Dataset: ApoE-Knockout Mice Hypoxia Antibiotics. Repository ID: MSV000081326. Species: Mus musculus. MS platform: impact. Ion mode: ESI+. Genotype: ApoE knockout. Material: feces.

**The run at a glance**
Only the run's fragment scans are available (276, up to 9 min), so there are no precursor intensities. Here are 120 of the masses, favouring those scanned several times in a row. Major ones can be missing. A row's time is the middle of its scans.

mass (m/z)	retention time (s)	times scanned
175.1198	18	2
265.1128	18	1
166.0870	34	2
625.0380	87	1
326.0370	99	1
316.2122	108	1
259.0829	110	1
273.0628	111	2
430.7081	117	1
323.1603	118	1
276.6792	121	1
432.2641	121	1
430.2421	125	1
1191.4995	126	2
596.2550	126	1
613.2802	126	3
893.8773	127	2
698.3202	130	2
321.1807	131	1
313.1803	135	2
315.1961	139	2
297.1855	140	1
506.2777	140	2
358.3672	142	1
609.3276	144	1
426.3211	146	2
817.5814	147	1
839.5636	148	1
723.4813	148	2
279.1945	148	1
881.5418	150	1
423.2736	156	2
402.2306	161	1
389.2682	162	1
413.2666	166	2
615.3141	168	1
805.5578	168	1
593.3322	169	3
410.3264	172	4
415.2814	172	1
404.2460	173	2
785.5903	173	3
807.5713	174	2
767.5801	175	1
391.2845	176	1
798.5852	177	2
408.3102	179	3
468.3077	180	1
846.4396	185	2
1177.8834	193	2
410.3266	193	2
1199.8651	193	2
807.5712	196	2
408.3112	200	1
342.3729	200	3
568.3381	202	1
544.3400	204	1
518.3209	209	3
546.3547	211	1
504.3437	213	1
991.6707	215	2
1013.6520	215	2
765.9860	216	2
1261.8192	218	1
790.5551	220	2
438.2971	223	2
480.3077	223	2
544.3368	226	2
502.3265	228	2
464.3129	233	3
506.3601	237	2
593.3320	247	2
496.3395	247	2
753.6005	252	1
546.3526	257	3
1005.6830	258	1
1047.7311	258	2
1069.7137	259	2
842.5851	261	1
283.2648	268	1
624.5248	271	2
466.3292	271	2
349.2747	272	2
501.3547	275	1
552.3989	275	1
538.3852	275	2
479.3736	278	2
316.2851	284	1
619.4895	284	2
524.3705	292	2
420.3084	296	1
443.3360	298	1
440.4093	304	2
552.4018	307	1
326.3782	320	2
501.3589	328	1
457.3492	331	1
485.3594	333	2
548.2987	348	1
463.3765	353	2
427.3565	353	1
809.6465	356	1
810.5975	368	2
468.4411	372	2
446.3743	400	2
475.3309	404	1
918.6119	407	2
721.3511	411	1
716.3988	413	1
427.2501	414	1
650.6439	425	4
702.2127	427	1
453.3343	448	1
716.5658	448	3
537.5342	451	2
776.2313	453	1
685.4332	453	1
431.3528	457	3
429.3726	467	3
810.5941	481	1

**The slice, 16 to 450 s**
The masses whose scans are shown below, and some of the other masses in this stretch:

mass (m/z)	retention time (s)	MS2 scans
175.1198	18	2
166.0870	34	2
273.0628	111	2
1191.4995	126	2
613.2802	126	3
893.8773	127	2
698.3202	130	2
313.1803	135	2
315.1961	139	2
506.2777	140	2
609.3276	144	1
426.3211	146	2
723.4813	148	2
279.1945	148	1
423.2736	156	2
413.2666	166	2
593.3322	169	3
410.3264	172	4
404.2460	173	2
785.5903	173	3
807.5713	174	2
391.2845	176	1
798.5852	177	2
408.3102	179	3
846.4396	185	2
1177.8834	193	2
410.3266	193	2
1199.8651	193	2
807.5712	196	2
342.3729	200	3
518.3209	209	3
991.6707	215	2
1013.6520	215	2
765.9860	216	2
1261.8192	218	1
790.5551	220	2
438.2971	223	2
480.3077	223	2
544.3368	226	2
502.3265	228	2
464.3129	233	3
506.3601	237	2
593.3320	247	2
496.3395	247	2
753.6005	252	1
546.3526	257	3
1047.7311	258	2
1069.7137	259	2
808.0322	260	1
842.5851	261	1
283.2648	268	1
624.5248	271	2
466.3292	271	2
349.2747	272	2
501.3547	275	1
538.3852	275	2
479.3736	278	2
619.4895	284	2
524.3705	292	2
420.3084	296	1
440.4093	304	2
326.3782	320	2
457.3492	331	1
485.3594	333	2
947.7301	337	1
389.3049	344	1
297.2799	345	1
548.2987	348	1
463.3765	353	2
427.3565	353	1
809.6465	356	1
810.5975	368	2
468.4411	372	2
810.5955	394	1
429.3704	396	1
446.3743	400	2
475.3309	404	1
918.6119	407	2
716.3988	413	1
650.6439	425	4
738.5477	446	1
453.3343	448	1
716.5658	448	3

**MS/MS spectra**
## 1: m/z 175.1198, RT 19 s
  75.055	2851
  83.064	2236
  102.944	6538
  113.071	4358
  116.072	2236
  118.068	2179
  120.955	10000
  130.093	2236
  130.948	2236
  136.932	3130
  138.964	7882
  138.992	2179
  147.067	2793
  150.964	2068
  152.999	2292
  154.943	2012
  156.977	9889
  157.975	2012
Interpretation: Tentative composition C6H15N4O2+. The call may need more than this one scan. Much of the strong signal is not assigned to this ion.

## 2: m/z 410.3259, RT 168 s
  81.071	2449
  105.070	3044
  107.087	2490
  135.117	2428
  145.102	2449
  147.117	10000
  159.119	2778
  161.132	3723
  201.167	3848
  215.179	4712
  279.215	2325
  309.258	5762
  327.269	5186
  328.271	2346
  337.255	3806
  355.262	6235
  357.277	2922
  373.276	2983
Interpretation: Likely Deoxycholic acid, CC(CCC(=O)O)C1CCC2C3CCC4CC(O)CCC4(C)C3CC(O)C12C or a close isomer (C24H40O4, [M+NH4]+). Class: Steroids and steroid derivatives. A better scan would help confirm this.
Chance of each structure for C24H40O4 [M+NH4]+:
Deoxycholic acid, CC(CCC(=O)O)C1CCC2C3CCC4CC(O)CCC4(C)C3CC(O)C12C: 43%
3beta,4beta-Dihydroxy-5beta-cholan-24-oic acid, CC(CCC(=O)O)C1CCC2C3CCC4C(O)C(O)CCC4(C)C3CCC12C: 7%
11beta,12beta-Dihydroxy-5beta-cholan-24-oic Acid, CC(CCC(=O)O)C1CCC2C3CCC4CCCCC4(C)C3C(O)C(O)C12C: 6%
CC(CCC(=O)O)C1CCC2C3CCC4CC(O)CCC4(C)C3C(O)CC12C: 5%
CC(CCC(=O)O)C1CCC2C3CCC4CCC(O)C(O)C4(C)C3CCC12C: 5%
something else: 34%
Peak assignments:
81.071 C6H9+
105.070 C8H9+
107.087 C8H11+
135.117 C10H15+
145.102 C11H13+
147.117 C11H15+
161.132 C12H17+
215.179 C16H23+
309.258 C23H33+
327.269 C23H35O+
357.277 C24H37O2+ loss of 2 H2O + NH3

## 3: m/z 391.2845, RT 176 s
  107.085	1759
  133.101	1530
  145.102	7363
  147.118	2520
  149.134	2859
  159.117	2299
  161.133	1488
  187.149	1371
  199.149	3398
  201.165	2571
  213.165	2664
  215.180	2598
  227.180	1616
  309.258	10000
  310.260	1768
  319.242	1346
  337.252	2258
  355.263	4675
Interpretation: 12-Ketolithocholic acid, C24H38O4, [M+H]+, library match (level 2). SMILES C12(C)CCC(O)CC1CCC1C2CC(=O)C2(C)C(C(C)CCC(=O)O)CCC12.
Peak assignments:
107.085 C8H11+
133.101 C10H13+
145.102 C11H13+
147.118 C11H15+
149.134 C11H17+
159.117 C12H15+
161.133 C12H17+
187.149 C14H19+
199.149 C15H19+
201.165 C15H21+
213.165 C16H21+
215.180 C16H23+
227.180 C17H23+
309.258 C23H33+
319.242 C24H31+
337.252 C24H33O+ loss of 3 H2O
355.263 C24H35O2+ loss of 2 H2O

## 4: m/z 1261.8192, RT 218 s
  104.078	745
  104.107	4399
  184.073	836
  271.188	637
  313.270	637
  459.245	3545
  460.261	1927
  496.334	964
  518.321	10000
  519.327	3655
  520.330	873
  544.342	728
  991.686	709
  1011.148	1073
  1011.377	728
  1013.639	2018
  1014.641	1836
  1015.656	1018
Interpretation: Low-mass fragments fit 104.107 C5H14NO+. Possible markers: 104.107 (choline).

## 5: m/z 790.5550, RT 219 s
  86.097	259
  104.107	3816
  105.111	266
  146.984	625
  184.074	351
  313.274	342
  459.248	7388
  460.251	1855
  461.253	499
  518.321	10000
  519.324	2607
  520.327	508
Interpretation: Tentatively the lipid PC 34:2;O2 (C42H80NO10P, [M+H]+). A better scan would help confirm this.
Peak assignments:
104.107 C5H14NO+
146.984 C4H4O4P+

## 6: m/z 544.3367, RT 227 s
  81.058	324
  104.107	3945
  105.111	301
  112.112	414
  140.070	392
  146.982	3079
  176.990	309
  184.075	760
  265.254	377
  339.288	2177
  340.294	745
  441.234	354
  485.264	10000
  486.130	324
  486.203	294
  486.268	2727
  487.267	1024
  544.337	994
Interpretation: Ion C26H52NNaO7P+, likely [M+Na]+ of C26H52NO7P; structure open. Class: Glycerophospholipids.
Peak assignments:
104.107 C5H14NO+
112.112 C7H14N+
146.982 C2H5NaO4P+
485.264 C23H43NaO7P+ loss of C3H9N
544.337 precursor

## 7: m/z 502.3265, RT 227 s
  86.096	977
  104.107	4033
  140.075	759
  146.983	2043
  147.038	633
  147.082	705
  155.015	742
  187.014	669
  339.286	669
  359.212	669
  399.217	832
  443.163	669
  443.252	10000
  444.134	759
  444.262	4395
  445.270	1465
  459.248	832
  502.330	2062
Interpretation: Tentatively the lipid LPC O-16:1 (C24H50NO6P, [M+Na]+).
Peak assignments:
86.096 C5H12N+
104.107 C5H14NO+
146.983 C2H5NaO4P+
147.082 C10H11O+
339.286 C19H40NaO3+
443.252 C21H41NaO6P+ loss of C3H9N
445.270 C21H43NaO6P+ loss of C3H7N
502.330 precursor

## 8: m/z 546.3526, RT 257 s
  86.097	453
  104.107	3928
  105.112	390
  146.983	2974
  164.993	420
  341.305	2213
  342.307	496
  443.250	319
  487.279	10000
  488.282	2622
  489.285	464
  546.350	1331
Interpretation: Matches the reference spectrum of LPC 18:0: C26H54NO7P, ion [M+Na]+. Branching and the place of the chain on the backbone are not determined. Belongs to lysophosphatidylcholine.
Peak assignments:
86.097 C5H12N+
104.107 C5H14NO+
146.983 C2H5NaO4P+
341.305 C21H41O3+
487.279 C23H45NaO7P+ loss of C3H9N
546.350 precursor

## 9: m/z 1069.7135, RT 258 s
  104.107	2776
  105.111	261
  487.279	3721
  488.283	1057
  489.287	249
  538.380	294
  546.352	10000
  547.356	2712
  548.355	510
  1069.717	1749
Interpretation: Elutes with scan 8, and the two masses fit one molecule, C26H54NO7P, as [M+Na]+ there and [2M+Na]+ here. So this ion is probably C52H108N2NaO14P2+.

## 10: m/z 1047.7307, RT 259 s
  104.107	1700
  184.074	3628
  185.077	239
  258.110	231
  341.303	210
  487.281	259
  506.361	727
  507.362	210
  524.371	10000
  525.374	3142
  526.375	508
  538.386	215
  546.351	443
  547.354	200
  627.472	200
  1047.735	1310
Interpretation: Appears at about the same time as scan 8, and together they fit one molecule, C26H54NO7P, as [M+Na]+ there and [2M+H]+ here. The ion is then C52H109N2O14P2+.

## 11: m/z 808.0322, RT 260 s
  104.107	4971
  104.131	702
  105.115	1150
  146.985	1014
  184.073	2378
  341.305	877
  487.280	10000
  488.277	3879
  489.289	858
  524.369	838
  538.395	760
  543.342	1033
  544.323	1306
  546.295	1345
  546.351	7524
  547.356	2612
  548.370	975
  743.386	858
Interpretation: Low-mass fragments fit 105.115 C3H13N4+, 104.107 C5H14NO+. Possible markers: 104.107 (choline).

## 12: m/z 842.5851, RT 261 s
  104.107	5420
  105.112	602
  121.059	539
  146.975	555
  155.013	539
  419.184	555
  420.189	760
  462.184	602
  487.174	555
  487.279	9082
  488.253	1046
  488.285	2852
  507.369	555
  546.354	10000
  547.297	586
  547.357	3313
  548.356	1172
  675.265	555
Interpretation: Tentative composition C46H85NO10P+. A better scan would help confirm this.

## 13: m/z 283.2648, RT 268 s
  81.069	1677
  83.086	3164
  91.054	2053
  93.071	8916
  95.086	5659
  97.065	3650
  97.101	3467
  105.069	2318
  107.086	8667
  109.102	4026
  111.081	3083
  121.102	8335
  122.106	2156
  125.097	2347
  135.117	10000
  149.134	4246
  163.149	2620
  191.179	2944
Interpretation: Ion C18H35O2+, likely [M+H]+ of C18H34O2; structure open.
Peak assignments:
81.069 C6H9+
83.086 C6H11+
91.054 C7H7+
93.071 C7H9+
95.086 C7H11+
97.065 C6H9O+
97.101 C7H13+
105.069 C8H9+
107.086 C8H11+
109.102 C8H13+
111.081 C7H11O+
121.102 C9H13+
125.097 C8H13O+
135.117 C10H15+
149.134 C11H17+

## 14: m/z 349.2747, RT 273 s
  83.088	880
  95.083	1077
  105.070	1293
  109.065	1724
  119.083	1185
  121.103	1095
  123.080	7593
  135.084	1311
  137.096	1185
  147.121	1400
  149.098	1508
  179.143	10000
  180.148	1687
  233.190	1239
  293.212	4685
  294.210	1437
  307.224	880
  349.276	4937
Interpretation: Ion C22H37O3+, likely [M+H]+ of C22H36O3; structure open.
Peak assignments:
105.070 C8H9+
109.065 C7H9O+
121.103 C9H13+
123.080 C8H11O+
137.096 C9H13O+
149.098 C10H13O+
179.143 C12H19O+
233.190 C16H25O+
293.212 C18H29O3+ loss of C4H8
349.276 precursor

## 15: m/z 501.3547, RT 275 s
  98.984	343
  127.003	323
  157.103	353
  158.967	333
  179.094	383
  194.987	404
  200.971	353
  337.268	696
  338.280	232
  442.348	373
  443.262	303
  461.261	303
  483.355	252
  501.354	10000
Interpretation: Tentative composition C29H50NaO5+. This ion alone may not settle the call.

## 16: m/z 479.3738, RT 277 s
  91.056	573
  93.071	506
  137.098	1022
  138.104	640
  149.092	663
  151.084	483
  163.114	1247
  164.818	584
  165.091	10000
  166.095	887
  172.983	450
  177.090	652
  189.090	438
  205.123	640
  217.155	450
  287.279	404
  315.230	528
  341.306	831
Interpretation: Ion C29H51O5+, likely [M+H]+ of C29H50O5; structure open. Class: Prenol lipids.
Chance of each structure for C29H50O5 [M+H]+:
Cc1c(C)c2c(c(C)c1O)CCC(C)(CCCC(CO)CCCC(CO)CCCC(C)CO)O2: 20%
Cc1c(C)c2c(c(C)c1O)CCC(C)(CCCC(C)CCCC(C)(O)CCC(O)C(C)(C)O)O2: 11%
CCC(O)C(O)CCC(C)(O)CCCC(C)CCCC1(C)CCc2c(C)c(O)c(C)c(C)c2O1: 5%
something else: 64%
Peak assignments:
93.071 C7H9+
165.091 C10H13O2+
177.090 C11H13O2+
205.123 C13H17O2+
341.306 C21H41O3+

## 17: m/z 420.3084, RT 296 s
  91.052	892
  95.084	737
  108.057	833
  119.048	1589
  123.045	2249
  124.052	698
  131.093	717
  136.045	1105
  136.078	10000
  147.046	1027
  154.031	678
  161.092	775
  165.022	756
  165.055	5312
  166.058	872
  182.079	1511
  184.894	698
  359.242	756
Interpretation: Ion formula C25H42NO4+; adduct and structure open. A better scan would help confirm this. Much of the strong signal is not assigned to this ion.

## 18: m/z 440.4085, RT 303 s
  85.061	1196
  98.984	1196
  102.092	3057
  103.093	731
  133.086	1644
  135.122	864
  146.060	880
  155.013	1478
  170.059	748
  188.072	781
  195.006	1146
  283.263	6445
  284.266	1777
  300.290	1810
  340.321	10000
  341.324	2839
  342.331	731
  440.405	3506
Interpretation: Tentative composition C27H54NO3+. A better scan would help confirm this.
Peak assignments:
102.092 C5H12NO+
283.263 C18H35O2+
300.290 C18H38NO2+
340.321 C21H42NO2+

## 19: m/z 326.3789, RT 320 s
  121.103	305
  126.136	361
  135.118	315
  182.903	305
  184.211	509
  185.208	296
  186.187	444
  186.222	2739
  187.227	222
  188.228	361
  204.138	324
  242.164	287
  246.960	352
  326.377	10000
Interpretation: [M]+ of C22H48N; a weak lead is Didecyl-dimethylammonium, CCCCCCCCCC[N+](C)(C)CCCCCCCCCC or something close to it.

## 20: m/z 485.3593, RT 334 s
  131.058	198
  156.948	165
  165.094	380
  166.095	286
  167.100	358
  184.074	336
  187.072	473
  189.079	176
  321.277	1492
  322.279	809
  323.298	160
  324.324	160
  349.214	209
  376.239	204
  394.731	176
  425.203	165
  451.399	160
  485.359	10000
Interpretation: Tentative composition C29H50NaO4+. This ion alone may not settle the call.

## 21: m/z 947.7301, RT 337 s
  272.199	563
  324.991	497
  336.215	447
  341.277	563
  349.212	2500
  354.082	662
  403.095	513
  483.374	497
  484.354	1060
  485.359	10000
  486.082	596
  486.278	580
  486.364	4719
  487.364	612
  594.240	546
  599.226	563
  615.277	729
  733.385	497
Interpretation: Tentative composition C58H100NaO8+. This ion alone may not settle the call.
Peak assignments:
349.212 C22H30NaO2+
485.359 C29H50NaO4+

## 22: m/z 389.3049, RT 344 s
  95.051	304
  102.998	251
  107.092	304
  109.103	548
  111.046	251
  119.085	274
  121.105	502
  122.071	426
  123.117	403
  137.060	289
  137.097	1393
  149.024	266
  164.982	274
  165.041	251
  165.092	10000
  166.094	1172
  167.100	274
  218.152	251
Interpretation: Ion C25H41O3+, likely [M+H]+ of C25H40O3; structure open.
Chance of each structure for C25H40O3 [M+H]+:
CC(=O)C(C)CCCC(C)CCCC1(C)CCc2c(C)c(O)c(C)c(C)c2O1: 44%
CCCCCCCCCCC1(C)CCc2c(C)c(OC(C)=O)c(C)c(C)c2O1: 4%
something else: 52%
Peak assignments:
109.103 C8H13+
123.117 C9H15+
137.097 C9H13O+
165.092 C10H13O2+

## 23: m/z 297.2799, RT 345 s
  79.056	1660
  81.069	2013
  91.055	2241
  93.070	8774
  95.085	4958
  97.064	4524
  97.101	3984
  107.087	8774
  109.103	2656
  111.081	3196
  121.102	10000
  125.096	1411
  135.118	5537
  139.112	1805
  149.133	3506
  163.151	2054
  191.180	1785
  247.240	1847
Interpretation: Ion C19H37O2+, likely [M+H]+ of C19H36O2; structure open.
Peak assignments:
81.069 C6H9+
91.055 C7H7+
93.070 C7H9+
95.085 C7H11+
97.064 C6H9O+
97.101 C7H13+
107.087 C8H11+
109.103 C8H13+
111.081 C7H11O+
121.102 C9H13+
125.096 C8H13O+
135.118 C10H15+
139.112 C9H15O+
149.133 C11H17+
247.240 C18H31+

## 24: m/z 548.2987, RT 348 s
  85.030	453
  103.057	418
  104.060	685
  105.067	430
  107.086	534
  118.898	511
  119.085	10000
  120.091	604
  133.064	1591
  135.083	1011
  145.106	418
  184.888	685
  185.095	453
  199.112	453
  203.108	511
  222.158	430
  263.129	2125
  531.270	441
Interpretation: Low-mass fragments fit 107.086 C8H11+. Ranked ion formulas (unconfirmed): C25H46N3O8S+, score 0.11.

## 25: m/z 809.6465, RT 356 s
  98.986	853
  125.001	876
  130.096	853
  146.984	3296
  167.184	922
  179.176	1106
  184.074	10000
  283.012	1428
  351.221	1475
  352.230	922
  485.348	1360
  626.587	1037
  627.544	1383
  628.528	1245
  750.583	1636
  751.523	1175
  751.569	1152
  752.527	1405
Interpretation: Tentative composition C47H90N2O6P+.
Peak assignments:
98.986 H4O4P+
125.001 C2H6O4P+
146.984 C4H4O4P+
184.074 C5H15NO4P+
352.230 C23H30NO2+
485.348 C26H50N2O4P+
626.587 C42H76NO2+
750.583 C44H81NO6P+ loss of C3H9N

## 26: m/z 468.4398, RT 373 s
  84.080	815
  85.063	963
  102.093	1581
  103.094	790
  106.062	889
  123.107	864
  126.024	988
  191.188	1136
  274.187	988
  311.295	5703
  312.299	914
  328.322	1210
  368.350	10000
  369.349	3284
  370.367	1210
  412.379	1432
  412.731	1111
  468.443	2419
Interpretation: [M+H]+ of C29H57NO3; a weak lead is CCCCCCCCCCCCCCCCCC(=O)OCCN1C(C)(C)CC(O)CC1(C)C or something close to it. Class: Fatty Acyls.
Chance of each structure for C29H57NO3 [M+H]+:
CCCCCCCCCCCCCCCCCC(=O)OCCN1C(C)(C)CC(O)CC1(C)C: 35%
something else: 65%
Peak assignments:
84.080 C5H10N+
102.093 C5H12NO+
311.295 C20H39O2+
328.322 C20H42NO2+
368.350 C23H46NO2+
369.349 C27H45+
370.367 C23H48NO2+ loss of C6H10O
412.379 C25H50NO3+ loss of C4H8
468.443 precursor

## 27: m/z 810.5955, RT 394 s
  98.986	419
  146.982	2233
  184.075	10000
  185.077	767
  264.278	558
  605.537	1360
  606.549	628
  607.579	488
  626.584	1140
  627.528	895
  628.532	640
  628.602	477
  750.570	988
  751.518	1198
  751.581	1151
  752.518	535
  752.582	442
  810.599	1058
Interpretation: Ion C46H85NO8P+, likely [M+H]+ of C46H84NO8P; structure open.
Peak assignments:
606.549 C38H72NO4+
607.579 C43H75O+
628.532 C40H70NO4+
752.518 C42H75NO8P+ loss of C4H10
810.599 precursor

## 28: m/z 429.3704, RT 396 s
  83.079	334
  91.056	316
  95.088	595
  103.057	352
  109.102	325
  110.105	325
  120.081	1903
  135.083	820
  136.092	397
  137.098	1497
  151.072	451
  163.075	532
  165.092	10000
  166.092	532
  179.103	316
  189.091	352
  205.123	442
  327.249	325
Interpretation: Ranked ion formulas (unconfirmed): C29H49O2+, score 0.54; C24H49N2O4+, score 0.14. Assuming C29H49O2+: fragment formulas: 205.123 C13H17O2+, 165.092 C10H13O2+, 163.075 C10H11O2+, 137.098 C9H13O+.

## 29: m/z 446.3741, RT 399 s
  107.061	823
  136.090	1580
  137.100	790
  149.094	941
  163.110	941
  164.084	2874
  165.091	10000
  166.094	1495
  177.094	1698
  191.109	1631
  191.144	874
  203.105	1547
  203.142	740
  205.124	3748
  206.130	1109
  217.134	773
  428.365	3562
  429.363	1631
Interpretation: Tentative composition C29H49O3+. What was isolated is the M+1 isotope of that ion.

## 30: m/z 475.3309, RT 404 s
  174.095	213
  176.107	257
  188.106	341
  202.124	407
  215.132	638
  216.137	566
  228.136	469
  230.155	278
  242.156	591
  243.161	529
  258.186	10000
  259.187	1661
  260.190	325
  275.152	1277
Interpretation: Tentative composition C31H43N2O2+. A better scan would help confirm this.
Peak assignments:
202.124 C13H16NO+
242.156 C16H20NO+
258.186 C17H24NO+

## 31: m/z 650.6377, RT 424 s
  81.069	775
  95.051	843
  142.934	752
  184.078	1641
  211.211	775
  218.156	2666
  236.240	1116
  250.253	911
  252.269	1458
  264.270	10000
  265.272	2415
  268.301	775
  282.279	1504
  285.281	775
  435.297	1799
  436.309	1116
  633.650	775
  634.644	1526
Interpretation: Ion C42H84NO3+, likely [M+H]+ of C42H83NO3; structure open. A better scan would help confirm this.
Peak assignments:
81.069 C6H9+
236.240 C16H30N+
250.253 C17H32N+
252.269 C17H34N+
264.270 C18H34N+
268.301 C18H38N+
282.279 C18H36NO+
285.281 C18H37O2+

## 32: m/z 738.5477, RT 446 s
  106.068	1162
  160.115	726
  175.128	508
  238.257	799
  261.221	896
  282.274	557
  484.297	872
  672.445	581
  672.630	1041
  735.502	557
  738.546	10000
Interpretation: Tentative composition C42H77NO7P+. A better scan would help confirm this.

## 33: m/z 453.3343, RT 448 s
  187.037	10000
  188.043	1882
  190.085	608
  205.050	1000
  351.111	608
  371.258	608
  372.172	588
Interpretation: Tentative composition C28H46NaO3+.
Chance of each structure for C28H46O3 [M+Na]+:
Cc1c(O)cc2c(c1C=O)OC(C)(CCCC(C)CCCC(C)CCCC(C)C)CC2: 11%
Cc1cc(O)c(C=O)c2c1OC(C)(CCCC(C)CCCC(C)CCCC(C)C)CC2: 10%
CC(=O)c1c(O)ccc2c1OC(C)(CCCC(C)CCCC(C)CCCC(C)C)CC2: 6%
CC(=O)c1cc2c(cc1O)OC(C)(CCCC(C)CCCC(C)CCCC(C)C)CC2: 4%
something else: 69%
Peak assignments:
187.037 C9H8NaO3+

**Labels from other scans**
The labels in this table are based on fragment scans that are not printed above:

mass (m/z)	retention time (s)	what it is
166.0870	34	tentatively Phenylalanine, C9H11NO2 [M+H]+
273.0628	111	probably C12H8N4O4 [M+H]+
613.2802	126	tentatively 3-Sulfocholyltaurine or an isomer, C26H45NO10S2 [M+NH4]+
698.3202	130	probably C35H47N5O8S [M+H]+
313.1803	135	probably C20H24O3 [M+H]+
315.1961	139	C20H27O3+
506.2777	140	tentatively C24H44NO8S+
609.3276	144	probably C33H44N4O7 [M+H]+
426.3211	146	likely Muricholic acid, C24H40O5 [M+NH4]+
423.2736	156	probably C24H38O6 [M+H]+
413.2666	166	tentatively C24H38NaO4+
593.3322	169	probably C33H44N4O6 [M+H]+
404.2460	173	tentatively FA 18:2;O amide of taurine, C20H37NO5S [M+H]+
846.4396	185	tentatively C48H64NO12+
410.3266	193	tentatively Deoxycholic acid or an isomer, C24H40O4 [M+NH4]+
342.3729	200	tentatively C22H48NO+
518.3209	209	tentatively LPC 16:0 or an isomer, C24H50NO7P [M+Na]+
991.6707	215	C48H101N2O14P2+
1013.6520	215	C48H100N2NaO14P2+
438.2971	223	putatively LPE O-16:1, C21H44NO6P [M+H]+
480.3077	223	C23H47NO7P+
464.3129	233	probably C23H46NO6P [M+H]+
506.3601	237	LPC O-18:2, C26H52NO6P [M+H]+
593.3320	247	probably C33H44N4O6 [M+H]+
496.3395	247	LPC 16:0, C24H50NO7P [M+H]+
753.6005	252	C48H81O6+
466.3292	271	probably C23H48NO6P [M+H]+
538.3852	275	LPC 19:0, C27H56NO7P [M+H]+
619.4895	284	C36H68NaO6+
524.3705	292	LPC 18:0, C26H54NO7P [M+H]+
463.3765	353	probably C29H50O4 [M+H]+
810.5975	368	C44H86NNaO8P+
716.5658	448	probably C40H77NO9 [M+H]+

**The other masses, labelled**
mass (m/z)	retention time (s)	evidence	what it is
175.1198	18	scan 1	tentatively C6H15N4O2+ (the spectrum may be mixed)
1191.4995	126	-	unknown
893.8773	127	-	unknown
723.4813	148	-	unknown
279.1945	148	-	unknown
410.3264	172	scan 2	likely Deoxycholic acid or an isomer, C24H40O4 [M+NH4]+
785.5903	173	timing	probably [2M+H]+ of the molecule that gives 410.3264 (likely Deoxycholic acid or an isomer)
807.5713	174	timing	probably [2M+Na]+ of the molecule that gives 410.3264 (likely Deoxycholic acid or an isomer)
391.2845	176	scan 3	putatively 12-Ketolithocholic acid, C24H38O4 [M+H]+
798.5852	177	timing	probably [2M+NH4]+ of the molecule that gives 391.2845 (putatively 12-Ketolithocholic acid)
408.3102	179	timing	probably [M+NH4]+ of the molecule that gives 391.2845 (putatively 12-Ketolithocholic acid)
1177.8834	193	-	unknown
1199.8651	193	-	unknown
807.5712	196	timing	probably [2M+Na]+ of the molecule that gives 410.3266 (tentatively Deoxycholic acid or an isomer)
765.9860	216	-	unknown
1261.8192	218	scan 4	unknown
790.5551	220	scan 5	tentatively PC 34:2;O2, C42H80NO10P [M+H]+
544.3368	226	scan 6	probably C26H52NO7P [M+Na]+
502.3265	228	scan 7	tentatively LPC O-16:1, C24H50NO6P [M+Na]+
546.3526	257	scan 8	putatively LPC 18:0, C26H54NO7P [M+Na]+
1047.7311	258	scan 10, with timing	probably [2M+H]+ of the molecule that gives 546.3526 (putatively LPC 18:0)
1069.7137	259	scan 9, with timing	probably [2M+Na]+ of the molecule that gives 546.3526 (putatively LPC 18:0)
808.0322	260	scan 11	unknown
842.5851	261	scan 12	tentatively C46H85NO10P+
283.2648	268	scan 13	probably C18H34O2 [M+H]+
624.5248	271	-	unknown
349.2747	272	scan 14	probably C22H36O3 [M+H]+
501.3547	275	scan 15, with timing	probably [M+Na]+ of the molecule that gives 479.3736 (C29H50O5)
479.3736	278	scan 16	probably C29H50O5 [M+H]+
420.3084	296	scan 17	probably C25H42NO4+ (the spectrum may be mixed)
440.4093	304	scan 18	tentatively C27H54NO3+
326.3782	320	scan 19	tentatively Didecyl-dimethylammonium or an isomer, C22H48N [M]+, usually a lab contaminant
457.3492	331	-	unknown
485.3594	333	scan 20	tentatively C29H50NaO4+
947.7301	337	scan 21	tentatively C58H100NaO8+
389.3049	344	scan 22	probably C25H40O3 [M+H]+
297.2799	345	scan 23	probably C19H36O2 [M+H]+
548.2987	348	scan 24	unknown
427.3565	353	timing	probably [M+H-2H2O]+ of the molecule that gives 463.3765 (C29H50O4)
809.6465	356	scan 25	tentatively C47H90N2O6P+
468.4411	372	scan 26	tentatively CCCCCCCCCCCCCCCCCC(=O)OCCN1C(C)(C)CC(O)CC1(C)C or an isomer, C29H57NO3 [M+H]+, usually a lab contaminant
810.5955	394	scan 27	probably C46H84NO8P [M+H]+
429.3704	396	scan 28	unknown
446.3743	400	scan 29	perhaps an isotope peak of C29H49O3+
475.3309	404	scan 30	tentatively C31H43N2O2+
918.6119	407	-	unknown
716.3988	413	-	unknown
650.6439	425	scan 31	probably C42H83NO3 [M+H]+
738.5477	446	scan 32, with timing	tentatively C42H77NO7P+, though it may just be [M+Na]+ of the molecule that gives 716.5658 (C40H77NO9)
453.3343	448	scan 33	tentatively C28H46NaO3+

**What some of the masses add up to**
- At 172 s, 3 masses probably come from one molecule, likely Deoxycholic acid or an isomer (C24H40O4): 410.3264 [M+NH4]+, 785.5903 [2M+H]+ and 807.5713 [2M+Na]+.
- At 176 s, 3 masses probably come from one molecule, putatively 12-Ketolithocholic acid (C24H38O4): 391.2845 [M+H]+, 408.3102 [M+NH4]+ and 798.5852 [2M+NH4]+.
- At 193 s, 2 masses probably come from one molecule, tentatively Deoxycholic acid or an isomer (C24H40O4): 410.3266 [M+NH4]+ and 807.5712 [2M+Na]+.
- At 257 s, 3 masses probably come from one molecule, putatively LPC 18:0 (C26H54NO7P): 546.3526 [M+Na]+, 1047.7311 [2M+H]+ and 1069.7137 [2M+Na]+.
- At 278 s, 2 masses probably come from one molecule, C29H50O5: 479.3736 [M+H]+ and 501.3547 [M+Na]+.
- At 353 s, 2 masses probably come from one molecule, C29H50O4: 463.3765 [M+H]+ and 427.3565 [M+H-2H2O]+.